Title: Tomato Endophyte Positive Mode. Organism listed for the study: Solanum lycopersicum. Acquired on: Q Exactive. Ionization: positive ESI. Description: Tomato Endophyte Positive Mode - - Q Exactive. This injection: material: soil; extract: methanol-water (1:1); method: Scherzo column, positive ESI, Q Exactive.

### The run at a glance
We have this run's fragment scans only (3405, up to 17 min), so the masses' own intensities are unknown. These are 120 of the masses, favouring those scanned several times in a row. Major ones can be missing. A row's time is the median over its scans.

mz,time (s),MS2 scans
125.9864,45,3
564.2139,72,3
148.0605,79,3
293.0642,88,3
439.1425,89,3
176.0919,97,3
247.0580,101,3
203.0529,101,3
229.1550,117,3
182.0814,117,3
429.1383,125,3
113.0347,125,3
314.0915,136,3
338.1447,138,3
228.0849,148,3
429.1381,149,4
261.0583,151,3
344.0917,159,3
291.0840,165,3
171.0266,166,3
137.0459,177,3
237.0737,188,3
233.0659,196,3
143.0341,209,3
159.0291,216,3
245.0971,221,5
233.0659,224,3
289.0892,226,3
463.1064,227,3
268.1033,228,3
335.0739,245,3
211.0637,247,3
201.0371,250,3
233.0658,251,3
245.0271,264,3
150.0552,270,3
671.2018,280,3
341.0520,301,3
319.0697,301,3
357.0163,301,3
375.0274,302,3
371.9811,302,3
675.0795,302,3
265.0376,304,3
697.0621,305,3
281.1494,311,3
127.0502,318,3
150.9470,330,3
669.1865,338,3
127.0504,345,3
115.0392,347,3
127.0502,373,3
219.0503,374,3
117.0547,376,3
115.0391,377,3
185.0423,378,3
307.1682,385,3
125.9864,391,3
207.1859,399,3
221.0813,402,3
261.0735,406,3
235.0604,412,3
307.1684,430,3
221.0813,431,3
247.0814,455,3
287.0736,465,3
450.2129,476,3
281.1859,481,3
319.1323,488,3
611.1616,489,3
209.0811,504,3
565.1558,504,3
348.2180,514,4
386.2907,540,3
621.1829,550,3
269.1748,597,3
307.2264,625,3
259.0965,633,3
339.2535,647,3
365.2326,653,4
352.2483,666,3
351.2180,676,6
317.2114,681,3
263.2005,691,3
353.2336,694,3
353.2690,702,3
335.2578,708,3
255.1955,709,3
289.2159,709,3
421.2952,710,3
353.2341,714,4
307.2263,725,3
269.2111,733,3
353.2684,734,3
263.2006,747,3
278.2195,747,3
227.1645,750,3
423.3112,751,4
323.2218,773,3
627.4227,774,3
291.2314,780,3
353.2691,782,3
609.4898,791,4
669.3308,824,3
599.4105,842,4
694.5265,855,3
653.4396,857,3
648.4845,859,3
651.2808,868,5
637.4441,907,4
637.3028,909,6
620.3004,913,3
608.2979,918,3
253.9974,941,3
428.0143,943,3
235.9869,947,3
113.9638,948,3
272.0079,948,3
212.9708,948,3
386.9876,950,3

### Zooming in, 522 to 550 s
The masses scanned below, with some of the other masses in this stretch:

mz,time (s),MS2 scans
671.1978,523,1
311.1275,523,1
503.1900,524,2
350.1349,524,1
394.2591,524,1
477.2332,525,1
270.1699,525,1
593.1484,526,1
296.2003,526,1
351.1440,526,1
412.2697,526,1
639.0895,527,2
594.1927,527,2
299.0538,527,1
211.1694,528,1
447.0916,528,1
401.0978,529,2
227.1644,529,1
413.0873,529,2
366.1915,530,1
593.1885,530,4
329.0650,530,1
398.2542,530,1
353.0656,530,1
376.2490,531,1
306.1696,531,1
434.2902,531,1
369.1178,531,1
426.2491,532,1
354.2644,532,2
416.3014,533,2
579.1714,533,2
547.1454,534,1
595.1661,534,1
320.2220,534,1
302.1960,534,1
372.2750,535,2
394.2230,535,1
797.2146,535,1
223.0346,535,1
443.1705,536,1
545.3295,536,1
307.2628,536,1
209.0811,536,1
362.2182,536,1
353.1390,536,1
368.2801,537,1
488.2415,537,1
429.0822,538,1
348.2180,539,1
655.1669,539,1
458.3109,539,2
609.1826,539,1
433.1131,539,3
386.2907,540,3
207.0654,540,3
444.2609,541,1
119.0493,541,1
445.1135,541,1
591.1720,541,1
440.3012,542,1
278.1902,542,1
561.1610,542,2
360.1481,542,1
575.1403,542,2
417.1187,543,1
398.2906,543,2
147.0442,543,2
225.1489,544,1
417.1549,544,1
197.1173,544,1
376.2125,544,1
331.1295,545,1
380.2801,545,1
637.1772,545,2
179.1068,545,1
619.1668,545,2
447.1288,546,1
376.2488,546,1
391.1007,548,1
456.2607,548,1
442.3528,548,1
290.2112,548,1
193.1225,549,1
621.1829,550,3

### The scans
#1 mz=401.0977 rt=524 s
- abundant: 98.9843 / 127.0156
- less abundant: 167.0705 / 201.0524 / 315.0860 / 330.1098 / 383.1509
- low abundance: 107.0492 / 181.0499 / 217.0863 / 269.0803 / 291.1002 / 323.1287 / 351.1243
Tentative composition C10H27O12P2+. This scan alone may not settle the call.
Candidates for C5H13O6P [2M+H]+, with the chance of each:
  2,3-dihydroxypropyl ethyl hydrogen phosphate, CCOP(=O)(O)OCC(O)CO (0.26)
  1,3-dihydroxypropan-2-yl ethyl hydrogen phosphate, CCOP(=O)(O)OC(CO)CO (0.14)
  none of these (0.60)
Annotated peaks:
  m/z 98.9843 H4O4P+
  m/z 107.0492 C7H7O+
  m/z 127.0156 C2H8O4P+
  m/z 167.0705 C9H11O3+
  m/z 181.0499 C9H9O4+
  m/z 201.0524 C5H14O6P+

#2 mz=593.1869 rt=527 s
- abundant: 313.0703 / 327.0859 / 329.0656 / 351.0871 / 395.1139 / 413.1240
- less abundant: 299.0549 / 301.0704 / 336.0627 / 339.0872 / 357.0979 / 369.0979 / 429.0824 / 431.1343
Ion formula C28H33O14+; adduct and structure open. Likely class: Flavonoids.
Annotated peaks:
  m/z 299.0549 C16H11O6+
  m/z 301.0704 C16H13O6+
  m/z 313.0703 C17H13O6+
  m/z 327.0859 C18H15O6+
  m/z 329.0656 C17H13O7+
  m/z 336.0627 C19H12O6+•
  m/z 339.0872 C19H15O6+
  m/z 351.0871 C20H15O6+
  m/z 357.0979 C19H17O7+
  m/z 369.0979 C20H17O7+
  m/z 395.1139 C22H19O7+ (C6H14O7 lost)
  m/z 413.1240 C22H21O8+ (C6H12O6 lost)
  m/z 429.0824 C21H17O10+ (C7H16O4 lost)
  m/z 431.1343 C22H23O9+ (C6H10O5 lost)

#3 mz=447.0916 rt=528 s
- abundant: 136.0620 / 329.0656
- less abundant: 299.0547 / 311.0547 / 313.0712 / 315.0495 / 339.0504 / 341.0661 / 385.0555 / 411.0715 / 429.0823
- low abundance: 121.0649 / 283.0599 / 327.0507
Likely formula C21H18O11 ([M+H]+, ion C21H19O11+).
Candidates for C21H18O11 [M+H]+, with the chance of each:
  O=C1C(c2c(O)cc(O)c3c(=O)cc(-c4ccc(O)c(O)c4)oc23)OC(CO)C(O)C1O (in silico) (0.05)
  O=C1C(O)C(CO)OC(c2c(O)cc3oc(-c4ccc(O)c(O)c4)cc(=O)c3c2O)C1O (0.05)
  none of these (0.90)
Annotated peaks:
  m/z 121.0649 C8H9O+
  m/z 283.0599 C16H11O5+ (C5H8O6 lost)
  m/z 299.0547 C16H11O6+ (C5H8O5 lost)
  m/z 311.0547 C17H11O6+ (C4H8O5 lost)
  m/z 313.0712 C17H13O6+ (C4H6O5 lost)
  m/z 315.0495 C16H11O7+ (C5H8O4 lost)
  m/z 327.0507 C17H11O7+ (C4H8O4 lost)
  m/z 329.0656 C17H13O7+ (C4H6O4 lost)
  m/z 339.0504 C18H11O7+ (C3H8O4 lost)
  m/z 341.0661 C18H13O7+ (C3H6O4 lost)
  m/z 385.0555 C19H13O9+ (C2H6O2 lost)
  m/z 411.0715 C21H15O9+ (2 H2O lost)
  m/z 429.0823 C21H17O10+ (H2O lost)

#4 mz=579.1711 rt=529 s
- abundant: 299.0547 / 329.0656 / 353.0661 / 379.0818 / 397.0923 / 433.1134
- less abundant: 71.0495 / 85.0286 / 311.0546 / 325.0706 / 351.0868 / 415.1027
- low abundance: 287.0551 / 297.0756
Tentatively CC1OC(OC2C(c3c(O)cc4oc(-c5ccc(O)c(O)c5)cc(=O)c4c3O)OC(C)C(O)C2O)C(O)C(O)C1O or a related isomer (C27H30O14, [M+H]+). Likely class: Flavonoids.
Candidates for C27H30O14 [M+H]+, with the chance of each:
  CC1OC(OC2C(c3c(O)cc4oc(-c5ccc(O)c(O)c5)cc(=O)c4c3O)OC(C)C(O)C2O)C(O)C(O)C1O (0.24)
  none of these (0.76)
Annotated peaks:
  m/z 71.0495 C4H7O+
  m/z 85.0286 C4H5O2+
  m/z 287.0551 C15H11O6+
  m/z 297.0756 C17H13O5+
  m/z 299.0547 C16H11O6+
  m/z 311.0546 C17H11O6+
  m/z 325.0706 C18H13O6+
  m/z 329.0656 C17H13O7+
  m/z 351.0868 C20H15O6+
  m/z 353.0661 C19H13O7+
  m/z 397.0923 C21H17O8+ (C6H14O6 lost)
  m/z 415.1027 C21H19O9+ (C6H12O5 lost)
  m/z 433.1134 C21H21O10+ (C6H10O4 lost)

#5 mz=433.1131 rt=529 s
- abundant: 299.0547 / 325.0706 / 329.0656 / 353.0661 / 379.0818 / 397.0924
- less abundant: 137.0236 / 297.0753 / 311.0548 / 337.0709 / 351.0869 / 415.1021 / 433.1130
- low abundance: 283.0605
Level 3: related to the [M+H-H2O]+ ion of a known compound, O=C1c2c(O)cc(O)cc2OC(c2ccc(O)c(OC3OC(CO)C(O)C(O)C3O)c2)C1O, with -O (-15.9949 Da). Ion formula C21H21O10+. The formula is firmer than the structure.
Annotated peaks:
  m/z 137.0236 C7H5O3+
  m/z 283.0605 C16H11O5+ (C5H10O5 lost)
  m/z 297.0753 C17H13O5+ (C4H8O5 lost)
  m/z 299.0547 C16H11O6+ (C5H10O4 lost)
  m/z 311.0548 C17H11O6+ (C4H10O4 lost)
  m/z 325.0706 C18H13O6+ (C3H8O4 lost)
  m/z 329.0656 C17H13O7+ (C4H8O3 lost)
  m/z 337.0709 C19H13O6+
  m/z 351.0869 C20H15O6+
  m/z 353.0661 C19H13O7+
  m/z 379.0818 C21H15O7+ (3 H2O lost)
  m/z 397.0924 C21H17O8+ (2 H2O lost)
  m/z 415.1021 C21H19O9+ (H2O lost)
  m/z 433.1130 C21H21O10+ (precursor)

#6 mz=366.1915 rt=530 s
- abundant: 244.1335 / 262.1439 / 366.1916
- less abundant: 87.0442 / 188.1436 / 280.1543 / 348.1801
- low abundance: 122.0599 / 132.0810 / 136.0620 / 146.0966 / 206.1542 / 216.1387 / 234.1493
Tentative composition C19H28NO6+.
Annotated peaks:
  m/z 87.0442 C4H7O2+
  m/z 188.1436 C13H18N+ (C6H10O6 lost)
  m/z 206.1542 C13H20NO+ (C6H8O5 lost)
  m/z 216.1387 C14H18NO+ (C5H10O5 lost)
  m/z 234.1493 C14H20NO2+ (C5H8O4 lost)
  m/z 244.1335 C15H18NO2+ (C4H10O4 lost)
  m/z 262.1439 C15H20NO3+ (C4H8O3 lost)
  m/z 280.1543 C15H22NO4+ (C4H6O2 lost)
  m/z 348.1801 C19H26NO5+ (H2O lost)
  m/z 366.1916 C19H28NO6+ (precursor)

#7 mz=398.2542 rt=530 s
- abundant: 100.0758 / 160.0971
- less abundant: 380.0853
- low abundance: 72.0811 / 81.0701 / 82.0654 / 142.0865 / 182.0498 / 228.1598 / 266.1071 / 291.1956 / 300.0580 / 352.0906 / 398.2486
Tentative composition C21H36NO6+.
Annotated peaks:
  m/z 82.0654 C5H8N+
  m/z 100.0758 C5H10NO+
  m/z 160.0971 C7H14NO3+
  m/z 228.1598 C12H22NO3+ (C9H14O3 lost)

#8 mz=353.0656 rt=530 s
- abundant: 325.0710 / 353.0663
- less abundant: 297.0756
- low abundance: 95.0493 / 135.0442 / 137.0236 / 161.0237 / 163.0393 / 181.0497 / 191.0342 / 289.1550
Tentative composition C19H13O7+. May be an in-source fragment.
Annotated peaks:
  m/z 163.0393 C9H7O3+ (C10H6O4 lost)
  m/z 191.0342 C10H7O4+ (C9H6O3 lost)
  m/z 297.0756 C17H13O5+ (C2O2 lost)
  m/z 325.0710 C18H13O6+ (CO lost)
  m/z 353.0663 C19H13O7+ (precursor)

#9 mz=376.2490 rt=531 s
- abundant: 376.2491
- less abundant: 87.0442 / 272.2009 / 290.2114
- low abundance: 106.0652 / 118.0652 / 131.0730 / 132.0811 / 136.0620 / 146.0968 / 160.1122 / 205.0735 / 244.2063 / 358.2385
Tentative composition C22H34NO4+.
Annotated peaks:
  m/z 87.0442 C4H7O2+
  m/z 118.0652 C8H8N+
  m/z 160.1122 C11H14N+
  m/z 244.2063 C17H26N+ (C5H8O4 lost)
  m/z 272.2009 C18H26NO+ (C4H8O3 lost)
  m/z 290.2114 C18H28NO2+ (C4H6O2 lost)
  m/z 376.2491 C22H34NO4+ (precursor)

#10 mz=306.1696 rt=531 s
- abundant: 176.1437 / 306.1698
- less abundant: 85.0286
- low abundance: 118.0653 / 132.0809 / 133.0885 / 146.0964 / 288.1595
Ion formula C17H24NO4+; adduct and structure open.
Annotated peaks:
  m/z 85.0286 C4H5O2+
  m/z 118.0653 C8H8N+ (C9H16O4 lost)
  m/z 176.1437 C12H18N+ (C5H6O4 lost)
  m/z 288.1595 C17H22NO3+ (H2O lost)
  m/z 306.1698 C17H24NO4+ (precursor)

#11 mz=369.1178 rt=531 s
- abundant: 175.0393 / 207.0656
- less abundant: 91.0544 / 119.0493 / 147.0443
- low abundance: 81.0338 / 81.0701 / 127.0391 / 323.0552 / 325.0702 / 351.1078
Ion formula C17H21O9+; adduct and structure open. Likely class: Cinnamic acids and derivatives.
Annotated peaks:
  m/z 81.0338 C5H5O+
  m/z 91.0544 C7H7+
  m/z 119.0493 C8H7O+
  m/z 127.0391 C6H7O3+
  m/z 147.0443 C9H7O2+
  m/z 175.0393 C10H7O3+ (C7H14O6 lost)
  m/z 207.0656 C11H11O4+ (C6H10O5 lost)

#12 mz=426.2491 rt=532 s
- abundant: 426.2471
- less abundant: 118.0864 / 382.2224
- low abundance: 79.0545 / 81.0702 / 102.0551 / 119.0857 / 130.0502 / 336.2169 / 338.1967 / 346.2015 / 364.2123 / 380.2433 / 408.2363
Ion formula C22H36NO7+; adduct and structure open.
Annotated peaks:
  m/z 79.0545 C6H7+
  m/z 81.0702 C6H9+
  m/z 102.0551 C4H8NO2+
  m/z 118.0864 C5H12NO2+
  m/z 119.0857 C9H11+
  m/z 130.0502 C5H8NO3+
  m/z 336.2169 C19H30NO4+ (C3H6O3 lost)
  m/z 338.1967 C18H28NO5+ (C4H8O2 lost)
  m/z 346.2015 C20H28NO4+
  m/z 364.2123 C20H30NO5+ (C2H6O2 lost)
  m/z 380.2433 C21H34NO5+ (CH2O2 lost)
  m/z 382.2224 C20H32NO6+ (C2H4O lost)
  m/z 426.2471 C22H36NO7+ (precursor)

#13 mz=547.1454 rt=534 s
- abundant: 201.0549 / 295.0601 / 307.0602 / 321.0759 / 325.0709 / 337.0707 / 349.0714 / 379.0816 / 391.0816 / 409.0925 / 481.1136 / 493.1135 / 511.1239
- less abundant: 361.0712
Mass differences fit 2 H2O to 511.1239, 3 H2O to 493.1135. No formula scored well. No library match.

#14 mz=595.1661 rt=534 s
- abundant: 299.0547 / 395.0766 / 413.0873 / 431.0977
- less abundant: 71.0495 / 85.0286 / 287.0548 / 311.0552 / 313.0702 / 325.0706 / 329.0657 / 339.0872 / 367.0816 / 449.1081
Ion formula C27H31O15+; adduct and structure open.
Annotated peaks:
  m/z 71.0495 C4H7O+
  m/z 85.0286 C4H5O2+
  m/z 287.0548 C15H11O6+
  m/z 299.0547 C16H11O6+
  m/z 311.0552 C17H11O6+
  m/z 313.0702 C17H13O6+
  m/z 325.0706 C18H13O6+
  m/z 329.0657 C17H13O7+
  m/z 339.0872 C19H15O6+
  m/z 367.0816 C20H15O7+
  m/z 413.0873 C21H17O9+ (C6H14O6 lost)
  m/z 431.0977 C21H19O10+ (C6H12O5 lost)
  m/z 449.1081 C21H21O11+ (C6H10O4 lost)

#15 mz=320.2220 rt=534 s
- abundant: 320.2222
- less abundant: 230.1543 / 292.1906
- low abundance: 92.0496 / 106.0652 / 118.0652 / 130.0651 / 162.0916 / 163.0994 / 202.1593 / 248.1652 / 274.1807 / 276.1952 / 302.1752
Ion formula C19H30NO3+; adduct and structure open.
Annotated peaks:
  m/z 92.0496 C6H6N+
  m/z 106.0652 C7H8N+
  m/z 118.0652 C8H8N+
  m/z 162.0916 C10H12NO+ (C9H18O2 lost)
  m/z 163.0994 C10H13NO+•
  m/z 202.1593 C14H20N+ (C5H10O3 lost)
  m/z 230.1543 C15H20NO+ (C4H10O2 lost)
  m/z 276.1952 C17H26NO2+ (C2H4O lost)
  m/z 292.1906 C17H26NO3+ (C2H4 lost)
  m/z 320.2222 C19H30NO3+ (precursor)

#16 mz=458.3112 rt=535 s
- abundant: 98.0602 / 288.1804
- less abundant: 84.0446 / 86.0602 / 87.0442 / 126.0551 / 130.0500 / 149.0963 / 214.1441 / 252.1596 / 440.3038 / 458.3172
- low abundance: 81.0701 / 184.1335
Ion formula C24H44NO7+; adduct and structure open.
Annotated peaks:
  m/z 81.0701 C6H9+
  m/z 84.0446 C4H6NO+
  m/z 86.0602 C4H8NO+
  m/z 87.0442 C4H7O2+
  m/z 98.0602 C5H8NO+
  m/z 126.0551 C6H8NO2+
  m/z 130.0500 C5H8NO3+
  m/z 149.0963 C10H13O+
  m/z 184.1335 C10H18NO2+
  m/z 214.1441 C11H20NO3+
  m/z 252.1596 C14H22NO3+
  m/z 288.1804 C14H26NO5+ (C10H18O2 lost)
  m/z 458.3172 C24H44NO7+ (precursor)

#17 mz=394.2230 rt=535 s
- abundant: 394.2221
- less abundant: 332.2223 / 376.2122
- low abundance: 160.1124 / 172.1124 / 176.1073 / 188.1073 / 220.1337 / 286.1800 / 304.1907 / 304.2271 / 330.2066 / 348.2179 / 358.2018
Likely formula C21H31NO6 ([M+H]+, ion C21H32NO6+).
Annotated peaks:
  m/z 160.1124 C11H14N+
  m/z 172.1124 C12H14N+
  m/z 176.1073 C11H14NO+
  m/z 188.1073 C12H14NO+
  m/z 220.1337 C13H18NO2+ (C8H14O4 lost)
  m/z 286.1800 C18H24NO2+ (C3H8O4 lost)
  m/z 304.1907 C18H26NO3+ (C3H6O3 lost)
  m/z 304.2271 C19H30NO2+ (C2H2O4 lost)
  m/z 330.2066 C20H28NO3+ (CH2O2 + H2O lost)
  m/z 332.2223 C20H30NO3+ (CH2O3 lost)
  m/z 348.2179 C20H30NO4+ (CH2O2 lost)
  m/z 358.2018 C21H28NO4+ (2 H2O lost)
  m/z 376.2122 C21H30NO5+ (H2O lost)
  m/z 394.2221 C21H32NO6+ (precursor)

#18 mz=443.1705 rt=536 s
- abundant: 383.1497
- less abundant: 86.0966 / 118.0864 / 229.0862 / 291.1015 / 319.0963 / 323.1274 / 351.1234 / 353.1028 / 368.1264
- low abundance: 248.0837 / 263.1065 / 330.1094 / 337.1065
Mass differences fit C2H4O2 to 383.1497. Low-mass fragments fit 118.0864 C5H12NO2+, 86.0966 C5H12N+. No formula scored well. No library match.

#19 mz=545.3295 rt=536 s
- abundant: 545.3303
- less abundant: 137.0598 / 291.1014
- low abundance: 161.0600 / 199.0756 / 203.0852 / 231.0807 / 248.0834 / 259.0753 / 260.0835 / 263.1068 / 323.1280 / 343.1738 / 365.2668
Mass differences fit C6H12O6 to 365.2668. No formula scored well. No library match.

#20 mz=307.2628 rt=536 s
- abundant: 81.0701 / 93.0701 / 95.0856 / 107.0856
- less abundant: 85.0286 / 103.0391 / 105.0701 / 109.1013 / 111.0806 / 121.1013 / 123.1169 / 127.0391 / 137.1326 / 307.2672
Ion formula C20H35O2+; adduct and structure open.
Annotated peaks:
  m/z 81.0701 C6H9+
  m/z 85.0286 C4H5O2+
  m/z 93.0701 C7H9+
  m/z 95.0856 C7H11+
  m/z 105.0701 C8H9+
  m/z 107.0856 C8H11+
  m/z 109.1013 C8H13+ (C12H22O2 lost)
  m/z 111.0806 C7H11O+ (C13H24O lost)
  m/z 121.1013 C9H13+ (C11H22O2 lost)
  m/z 123.1169 C9H15+ (C11H20O2 lost)
  m/z 137.1326 C10H17+ (C10H18O2 lost)
  m/z 307.2672 C20H35O2+ (precursor)

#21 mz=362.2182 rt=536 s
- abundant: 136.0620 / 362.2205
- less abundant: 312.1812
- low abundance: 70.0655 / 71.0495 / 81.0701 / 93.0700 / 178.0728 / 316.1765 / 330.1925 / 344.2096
Ranked ion formulas (unconfirmed): C18H28N5O3+, score 0.69. If right, neutral C18H27N5O3, [M+H]+. Under C18H28N5O3+: fragments: 344.2096 C18H26N5O2+, 330.1925 C17H24N5O2+, 316.1765 C16H22N5O2+, 312.1812 C17H22N5O+, 136.0620 C5H6N5+, 70.0655 C4H8N+. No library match.

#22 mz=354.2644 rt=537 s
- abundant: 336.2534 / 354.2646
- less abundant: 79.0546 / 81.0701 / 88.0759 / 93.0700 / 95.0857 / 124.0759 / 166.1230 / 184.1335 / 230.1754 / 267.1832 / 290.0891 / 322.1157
Ion formula C20H36NO4+; adduct and structure open.
Annotated peaks:
  m/z 79.0546 C6H7+
  m/z 81.0701 C6H9+
  m/z 88.0759 C4H10NO+
  m/z 93.0700 C7H9+
  m/z 95.0857 C7H11+
  m/z 124.0759 C7H10NO+
  m/z 166.1230 C10H16NO+ (C10H20O3 lost)
  m/z 184.1335 C10H18NO2+ (C10H18O2 lost)
  m/z 230.1754 C12H24NO3+ (C8H12O lost)
  m/z 267.1832 C15H25NO3+•
  m/z 336.2534 C20H34NO3+ (H2O lost)
  m/z 354.2646 C20H36NO4+ (precursor)

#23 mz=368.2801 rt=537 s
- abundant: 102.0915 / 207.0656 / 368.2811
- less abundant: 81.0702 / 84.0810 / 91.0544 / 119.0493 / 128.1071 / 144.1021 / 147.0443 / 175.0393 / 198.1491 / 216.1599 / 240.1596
Tentative composition C21H38NO4+.
Annotated peaks:
  m/z 81.0702 C6H9+
  m/z 84.0810 C5H10N+
  m/z 91.0544 C7H7+
  m/z 102.0915 C5H12NO+
  m/z 119.0493 C8H7O+
  m/z 128.1071 C7H14NO+
  m/z 144.1021 C7H14NO2+
  m/z 147.0443 C9H7O2+
  m/z 198.1491 C11H20NO2+ (C10H18O2 lost)
  m/z 216.1599 C11H22NO3+ (C10H16O lost)
  m/z 240.1596 C13H22NO3+ (C8H16O lost)
  m/z 368.2811 C21H38NO4+ (precursor)

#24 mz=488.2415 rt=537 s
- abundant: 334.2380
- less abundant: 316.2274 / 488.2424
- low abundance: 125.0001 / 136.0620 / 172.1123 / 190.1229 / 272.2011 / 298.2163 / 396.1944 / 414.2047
Ranked ion formulas (unconfirmed): C23H39NO8P+, score 0.68. Under C23H39NO8P+: peaks explained: 334.2380 C20H32NO3+, 316.2274 C20H30NO2+, 298.2163 C20H28NO+, 272.2011 C18H26NO+. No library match.

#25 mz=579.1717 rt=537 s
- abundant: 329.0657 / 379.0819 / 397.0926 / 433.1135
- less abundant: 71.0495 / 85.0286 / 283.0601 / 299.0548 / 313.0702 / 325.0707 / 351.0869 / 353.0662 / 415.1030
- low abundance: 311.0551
Ion formula C27H31O14+; adduct and structure open. Likely class: Flavonoids.
Annotated peaks:
  m/z 71.0495 C4H7O+
  m/z 85.0286 C4H5O2+
  m/z 283.0601 C16H11O5+
  m/z 299.0548 C16H11O6+
  m/z 311.0551 C17H11O6+
  m/z 313.0702 C17H13O6+
  m/z 325.0707 C18H13O6+
  m/z 329.0657 C17H13O7+
  m/z 351.0869 C20H15O6+
  m/z 353.0662 C19H13O7+
  m/z 397.0926 C21H17O8+ (C6H14O6 lost)
  m/z 415.1030 C21H19O9+ (C6H12O5 lost)
  m/z 433.1135 C21H21O10+ (C6H10O4 lost)

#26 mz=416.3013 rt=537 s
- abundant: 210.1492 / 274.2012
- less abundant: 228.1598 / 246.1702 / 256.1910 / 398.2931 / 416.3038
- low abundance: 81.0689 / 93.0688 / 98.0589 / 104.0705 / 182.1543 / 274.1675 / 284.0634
Tentative composition C22H42NO6+.
Annotated peaks:
  m/z 210.1492 C12H20NO2+
  m/z 228.1598 C12H22NO3+ (C10H20O3 lost)
  m/z 246.1702 C12H24NO4+ (C10H18O2 lost)
  m/z 256.1910 C14H26NO3+ (C8H16O3 lost)
  m/z 274.2012 C14H28NO4+ (C8H14O2 lost)
  m/z 416.3038 C22H42NO6+ (precursor)

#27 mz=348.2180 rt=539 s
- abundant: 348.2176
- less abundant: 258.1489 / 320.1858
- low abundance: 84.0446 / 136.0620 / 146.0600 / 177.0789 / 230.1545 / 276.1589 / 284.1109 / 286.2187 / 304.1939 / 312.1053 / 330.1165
Low-mass fragments fit 136.0620 C5H6N5+, 84.0446 C4H6NO+. Possible markers: 136.0620 (protonated adenine). Ranked ion formulas (unconfirmed): C20H30NO4+, score 0.41. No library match.

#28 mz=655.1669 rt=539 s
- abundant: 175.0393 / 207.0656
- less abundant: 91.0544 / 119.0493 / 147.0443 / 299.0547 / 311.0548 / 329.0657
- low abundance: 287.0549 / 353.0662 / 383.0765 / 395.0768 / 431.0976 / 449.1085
Likely formula C32H30O15 ([M+H]+, ion C32H31O15+). Likely class: Flavonoids.
Candidates for C32H30O15 [M+H]+, with the chance of each:
  COc1cc(C=CC(=O)OC2C(c3c(O)cc4oc(-c5ccc(O)c(O)c5)cc(=O)c4c3O)OC(CO)C(O)C2O)cc(OC)c1O (in silico) (0.16)
  COc1cc(C=CC(=O)Oc2cc3oc(-c4ccc(O)c(O)c4)cc(=O)c3c(O)c2C2OC(CO)C(O)C(O)C2O)cc(OC)c1O (in silico) (0.05)
  none of these (0.79)
Annotated peaks:
  m/z 91.0544 C7H7+
  m/z 119.0493 C8H7O+
  m/z 147.0443 C9H7O2+
  m/z 175.0393 C10H7O3+
  m/z 207.0656 C11H11O4+
  m/z 287.0549 C15H11O6+
  m/z 299.0547 C16H11O6+
  m/z 311.0548 C17H11O6+
  m/z 329.0657 C17H13O7+
  m/z 353.0662 C19H13O7+
  m/z 395.0768 C21H15O8+
  m/z 431.0976 C21H19O10+
  m/z 449.1085 C21H21O11+

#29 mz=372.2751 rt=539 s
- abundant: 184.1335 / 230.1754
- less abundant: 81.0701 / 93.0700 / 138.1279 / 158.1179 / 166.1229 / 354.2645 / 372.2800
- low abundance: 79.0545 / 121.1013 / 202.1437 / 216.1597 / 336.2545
Likely formula C20H37NO5 ([M+H]+, ion C20H38NO5+).
Annotated peaks:
  m/z 79.0545 C6H7+
  m/z 81.0701 C6H9+
  m/z 93.0700 C7H9+
  m/z 121.1013 C9H13+
  m/z 138.1279 C9H16N+
  m/z 158.1179 C8H16NO2+
  m/z 166.1229 C10H16NO+
  m/z 184.1335 C10H18NO2+ (C10H20O3 lost)
  m/z 202.1437 C10H20NO3+ (C10H18O2 lost)
  m/z 216.1597 C11H22NO3+ (C9H16O2 lost)
  m/z 230.1754 C12H24NO3+ (C8H14O2 lost)
  m/z 336.2545 C20H34NO3+ (2 H2O lost)
  m/z 354.2645 C20H36NO4+ (H2O lost)

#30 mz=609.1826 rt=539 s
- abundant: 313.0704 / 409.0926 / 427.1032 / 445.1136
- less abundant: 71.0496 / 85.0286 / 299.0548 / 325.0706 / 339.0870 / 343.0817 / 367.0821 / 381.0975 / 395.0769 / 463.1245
Likely formula C28H32O15 ([M+H]+, ion C28H33O15+).
Annotated peaks:
  m/z 71.0496 C4H7O+
  m/z 85.0286 C4H5O2+
  m/z 299.0548 C16H11O6+
  m/z 313.0704 C17H13O6+
  m/z 325.0706 C18H13O6+
  m/z 339.0870 C19H15O6+
  m/z 343.0817 C18H15O7+
  m/z 367.0821 C20H15O7+
  m/z 381.0975 C21H17O7+
  m/z 427.1032 C22H19O9+ (C6H14O6 lost)
  m/z 445.1136 C22H21O10+ (C6H12O5 lost)
  m/z 463.1245 C22H23O11+ (C6H10O4 lost)

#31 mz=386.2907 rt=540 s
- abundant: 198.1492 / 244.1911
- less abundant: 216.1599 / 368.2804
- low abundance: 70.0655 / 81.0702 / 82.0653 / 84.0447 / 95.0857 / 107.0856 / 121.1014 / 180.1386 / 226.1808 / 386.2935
Likely formula C21H39NO5 ([M+H]+, ion C21H40NO5+).
Annotated peaks:
  m/z 70.0655 C4H8N+
  m/z 81.0702 C6H9+
  m/z 84.0447 C4H6NO+
  m/z 95.0857 C7H11+
  m/z 180.1386 C11H18NO+
  m/z 198.1492 C11H20NO2+ (C10H20O3 lost)
  m/z 216.1599 C11H22NO3+ (C10H18O2 lost)
  m/z 226.1808 C13H24NO2+ (C8H16O3 lost)
  m/z 244.1911 C13H26NO3+ (C8H14O2 lost)
  m/z 368.2804 C21H38NO4+ (H2O lost)
  m/z 386.2935 C21H40NO5+ (precursor)

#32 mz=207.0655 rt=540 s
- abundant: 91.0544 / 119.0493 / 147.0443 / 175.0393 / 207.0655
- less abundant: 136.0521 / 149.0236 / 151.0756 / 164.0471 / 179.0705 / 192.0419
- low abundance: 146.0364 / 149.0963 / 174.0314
Ion formula C11H11O4+; adduct and structure open. May be an in-source fragment.
Annotated peaks:
  m/z 91.0544 C7H7+ (C4H4O4 lost)
  m/z 119.0493 C8H7O+ (C3H4O3 lost)
  m/z 136.0521 C8H8O2+•
  m/z 147.0443 C9H7O2+ (C2H4O2 lost)
  m/z 149.0236 C8H5O3+ (C3H6O lost)
  m/z 151.0756 C9H11O2+ (C2O2 lost)
  m/z 164.0471 C9H8O3+•
  m/z 175.0393 C10H7O3+ (CH4O lost)
  m/z 179.0705 C10H11O3+ (CO lost)
  m/z 192.0419 C10H8O4+•
  m/z 207.0655 C11H11O4+ (precursor)

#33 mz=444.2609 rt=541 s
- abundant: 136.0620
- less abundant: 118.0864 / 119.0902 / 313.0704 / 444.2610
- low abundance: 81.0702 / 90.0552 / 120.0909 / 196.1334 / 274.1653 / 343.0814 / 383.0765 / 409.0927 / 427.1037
Low-mass fragments fit 136.0620 C5H6N5+, 118.0864 C5H12NO2+. Possible markers: 136.0620 (protonated adenine). No formula scored well. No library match.

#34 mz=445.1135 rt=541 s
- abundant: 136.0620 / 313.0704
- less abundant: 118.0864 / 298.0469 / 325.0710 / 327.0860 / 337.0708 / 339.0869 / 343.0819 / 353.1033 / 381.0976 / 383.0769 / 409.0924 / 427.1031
Tentatively COc1cc(-c2cc(=O)c3c(O)c(C4OC(C)C(=O)C(O)C4O)c(O)cc3o2)ccc1O or a related isomer (C22H20O10, [M+H]+). Likely class: Flavonoids.
Annotated peaks:
  m/z 298.0469 C16H10O6+•
  m/z 313.0704 C17H13O6+ (C5H8O4 lost)
  m/z 325.0710 C18H13O6+ (C4H8O4 lost)
  m/z 327.0860 C18H15O6+ (C4H6O4 lost)
  m/z 337.0708 C19H13O6+ (C3H8O4 lost)
  m/z 339.0869 C19H15O6+ (C3H6O4 lost)
  m/z 343.0819 C18H15O7+ (C4H6O3 lost)
  m/z 353.1033 C20H17O6+ (C2H4O4 lost)
  m/z 381.0976 C21H17O7+ (CH2O2 + H2O lost)
  m/z 383.0769 C20H15O8+ (C2H6O2 lost)
  m/z 409.0924 C22H17O8+ (2 H2O lost)
  m/z 427.1031 C22H19O9+ (H2O lost)

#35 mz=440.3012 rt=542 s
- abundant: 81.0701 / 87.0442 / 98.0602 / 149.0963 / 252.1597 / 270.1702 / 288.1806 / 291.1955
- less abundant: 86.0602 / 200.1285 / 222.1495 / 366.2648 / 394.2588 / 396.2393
Mass differences fit C2H6O to 394.2588. Ranked ion formulas (unconfirmed): C24H42NO6+, score 0.89. Under C24H42NO6+: assigned product ions: 396.2393 C21H34NO6+, 394.2588 C22H36NO5+, 366.2648 C21H36NO4+, 291.1955 C18H27O3+, 288.1806 C14H26NO5+, 270.1702 C14H24NO4+, 252.1597 C14H22NO3+, 222.1495 C13H20NO2+, 200.1285 C10H18NO3+, 149.0963 C10H13O+, 87.0442 C4H7O2+, 81.0701 C6H9+. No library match.

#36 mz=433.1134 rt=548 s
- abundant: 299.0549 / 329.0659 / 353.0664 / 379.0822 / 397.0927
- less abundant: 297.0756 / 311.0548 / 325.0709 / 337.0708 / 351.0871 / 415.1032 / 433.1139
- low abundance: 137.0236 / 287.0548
Level 3: related to the [M+H-H2O]+ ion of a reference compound, O=C1c2c(O)cc(O)cc2OC(c2ccc(O)c(OC3OC(CO)C(O)C(O)C3O)c2)C1O, with -O (-15.9949 Da). That gives C21H21O10+. Treat the relationship as a lead only.
Annotated peaks:
  m/z 137.0236 C7H5O3+
  m/z 287.0548 C15H11O6+ (C6H10O4 lost)
  m/z 297.0756 C17H13O5+ (C4H8O5 lost)
  m/z 299.0549 C16H11O6+ (C5H10O4 lost)
  m/z 311.0548 C17H11O6+ (C4H10O4 lost)
  m/z 325.0709 C18H13O6+ (C3H8O4 lost)
  m/z 329.0659 C17H13O7+ (C4H8O3 lost)
  m/z 337.0708 C19H13O6+
  m/z 351.0871 C20H15O6+
  m/z 353.0664 C19H13O7+
  m/z 379.0822 C21H15O7+ (3 H2O lost)
  m/z 397.0927 C21H17O8+ (2 H2O lost)
  m/z 415.1032 C21H19O9+ (H2O lost)
  m/z 433.1139 C21H21O10+ (precursor)

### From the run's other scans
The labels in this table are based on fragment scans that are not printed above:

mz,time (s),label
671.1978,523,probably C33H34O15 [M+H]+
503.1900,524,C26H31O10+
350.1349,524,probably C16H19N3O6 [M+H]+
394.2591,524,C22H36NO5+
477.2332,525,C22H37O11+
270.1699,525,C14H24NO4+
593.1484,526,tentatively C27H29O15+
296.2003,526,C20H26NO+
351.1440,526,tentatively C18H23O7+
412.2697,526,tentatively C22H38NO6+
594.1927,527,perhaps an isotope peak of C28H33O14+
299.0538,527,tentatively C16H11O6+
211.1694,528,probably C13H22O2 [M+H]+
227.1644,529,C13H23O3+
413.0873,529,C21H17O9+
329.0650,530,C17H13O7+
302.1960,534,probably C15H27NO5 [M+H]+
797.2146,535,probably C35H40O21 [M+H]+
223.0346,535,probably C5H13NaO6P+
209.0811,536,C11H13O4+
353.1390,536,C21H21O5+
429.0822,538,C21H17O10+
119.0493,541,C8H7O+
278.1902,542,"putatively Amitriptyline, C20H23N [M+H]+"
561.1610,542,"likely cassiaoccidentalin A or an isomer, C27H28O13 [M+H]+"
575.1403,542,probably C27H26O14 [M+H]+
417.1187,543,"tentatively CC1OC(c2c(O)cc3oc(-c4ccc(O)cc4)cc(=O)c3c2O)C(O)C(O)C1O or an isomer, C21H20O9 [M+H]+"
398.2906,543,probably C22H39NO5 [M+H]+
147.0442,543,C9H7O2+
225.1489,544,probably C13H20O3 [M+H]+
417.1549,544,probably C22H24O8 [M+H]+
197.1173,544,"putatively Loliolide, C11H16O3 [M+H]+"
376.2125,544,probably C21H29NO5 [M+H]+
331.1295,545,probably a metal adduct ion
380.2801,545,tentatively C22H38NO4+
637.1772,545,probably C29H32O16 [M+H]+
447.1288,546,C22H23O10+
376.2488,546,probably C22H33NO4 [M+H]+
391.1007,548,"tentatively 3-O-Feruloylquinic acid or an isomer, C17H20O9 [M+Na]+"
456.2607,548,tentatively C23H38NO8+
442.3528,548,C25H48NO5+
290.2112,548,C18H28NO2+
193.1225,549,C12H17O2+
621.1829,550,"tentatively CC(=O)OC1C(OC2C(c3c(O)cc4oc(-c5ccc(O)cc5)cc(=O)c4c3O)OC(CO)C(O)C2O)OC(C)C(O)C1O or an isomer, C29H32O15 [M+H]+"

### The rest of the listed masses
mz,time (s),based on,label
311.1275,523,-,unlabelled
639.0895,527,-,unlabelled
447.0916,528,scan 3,probably C21H18O11 [M+H]+
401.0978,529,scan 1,tentatively C10H27O12P2+
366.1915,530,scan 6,tentatively C19H28NO6+
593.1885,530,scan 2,C28H33O14+
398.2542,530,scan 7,tentatively C21H36NO6+
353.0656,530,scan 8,tentatively C19H13O7+
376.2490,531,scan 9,tentatively C22H34NO4+
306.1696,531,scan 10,C17H24NO4+
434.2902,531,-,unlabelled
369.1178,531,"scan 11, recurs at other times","C17H21O9+ (perhaps background, or a peak's tail)"
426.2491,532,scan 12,C22H36NO7+
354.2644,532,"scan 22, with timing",probably [M+H-H2O]+ of the molecule that gives 372.2750 (C20H37NO5)
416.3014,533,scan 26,tentatively C22H42NO6+
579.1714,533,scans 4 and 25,"tentatively CC1OC(OC2C(c3c(O)cc4oc(-c5ccc(O)c(O)c5)cc(=O)c4c3O)OC(C)C(O)C2O)C(O)C(O)C1O or an isomer, C27H30O14 [M+H]+"
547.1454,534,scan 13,unlabelled
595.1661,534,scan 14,C27H31O15+
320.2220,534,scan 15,C19H30NO3+
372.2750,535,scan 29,probably C20H37NO5 [M+H]+
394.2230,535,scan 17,probably C21H31NO6 [M+H]+
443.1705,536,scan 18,unlabelled
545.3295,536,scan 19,unlabelled
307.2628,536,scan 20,C20H35O2+
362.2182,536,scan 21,unlabelled
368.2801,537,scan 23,tentatively C21H38NO4+
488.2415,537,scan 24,unlabelled
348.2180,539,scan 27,unlabelled
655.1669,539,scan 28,probably C32H30O15 [M+H]+
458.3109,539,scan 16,C24H44NO7+
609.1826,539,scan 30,probably C28H32O15 [M+H]+
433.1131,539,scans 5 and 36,C21H21O10+
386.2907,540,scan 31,probably C21H39NO5 [M+H]+
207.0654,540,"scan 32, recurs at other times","C11H11O4+ (perhaps background, or a peak's tail)"
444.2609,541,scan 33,unlabelled
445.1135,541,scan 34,"tentatively COc1cc(-c2cc(=O)c3c(O)c(C4OC(C)C(=O)C(O)C4O)c(O)cc3o2)ccc1O or an isomer, C22H20O10 [M+H]+"
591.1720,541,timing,probably [M+H-H2O]+ of the molecule that gives 609.1826 (C28H32O15)
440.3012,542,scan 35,unlabelled
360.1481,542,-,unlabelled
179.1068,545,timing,probably [M+H-H2O]+ of the molecule that gives 197.1173 (putatively Loliolide)
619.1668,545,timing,probably [M+H-H2O]+ of the molecule that gives 637.1772 (C29H32O16)

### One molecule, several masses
- At 535 s, 2 masses probably come from one molecule, C20H37NO5: 372.2750 [M+H]+ and 354.2644 [M+H-H2O]+.
- At 539 s, 2 masses probably come from one molecule, C28H32O15: 609.1826 [M+H]+ and 591.1720 [M+H-H2O]+.
- At 544 s, 2 masses probably come from one molecule, putatively Loliolide (C11H16O3): 197.1173 [M+H]+ and 179.1068 [M+H-H2O]+.
- At 545 s, 2 masses probably come from one molecule, C29H32O16: 637.1772 [M+H]+ and 619.1668 [M+H-H2O]+.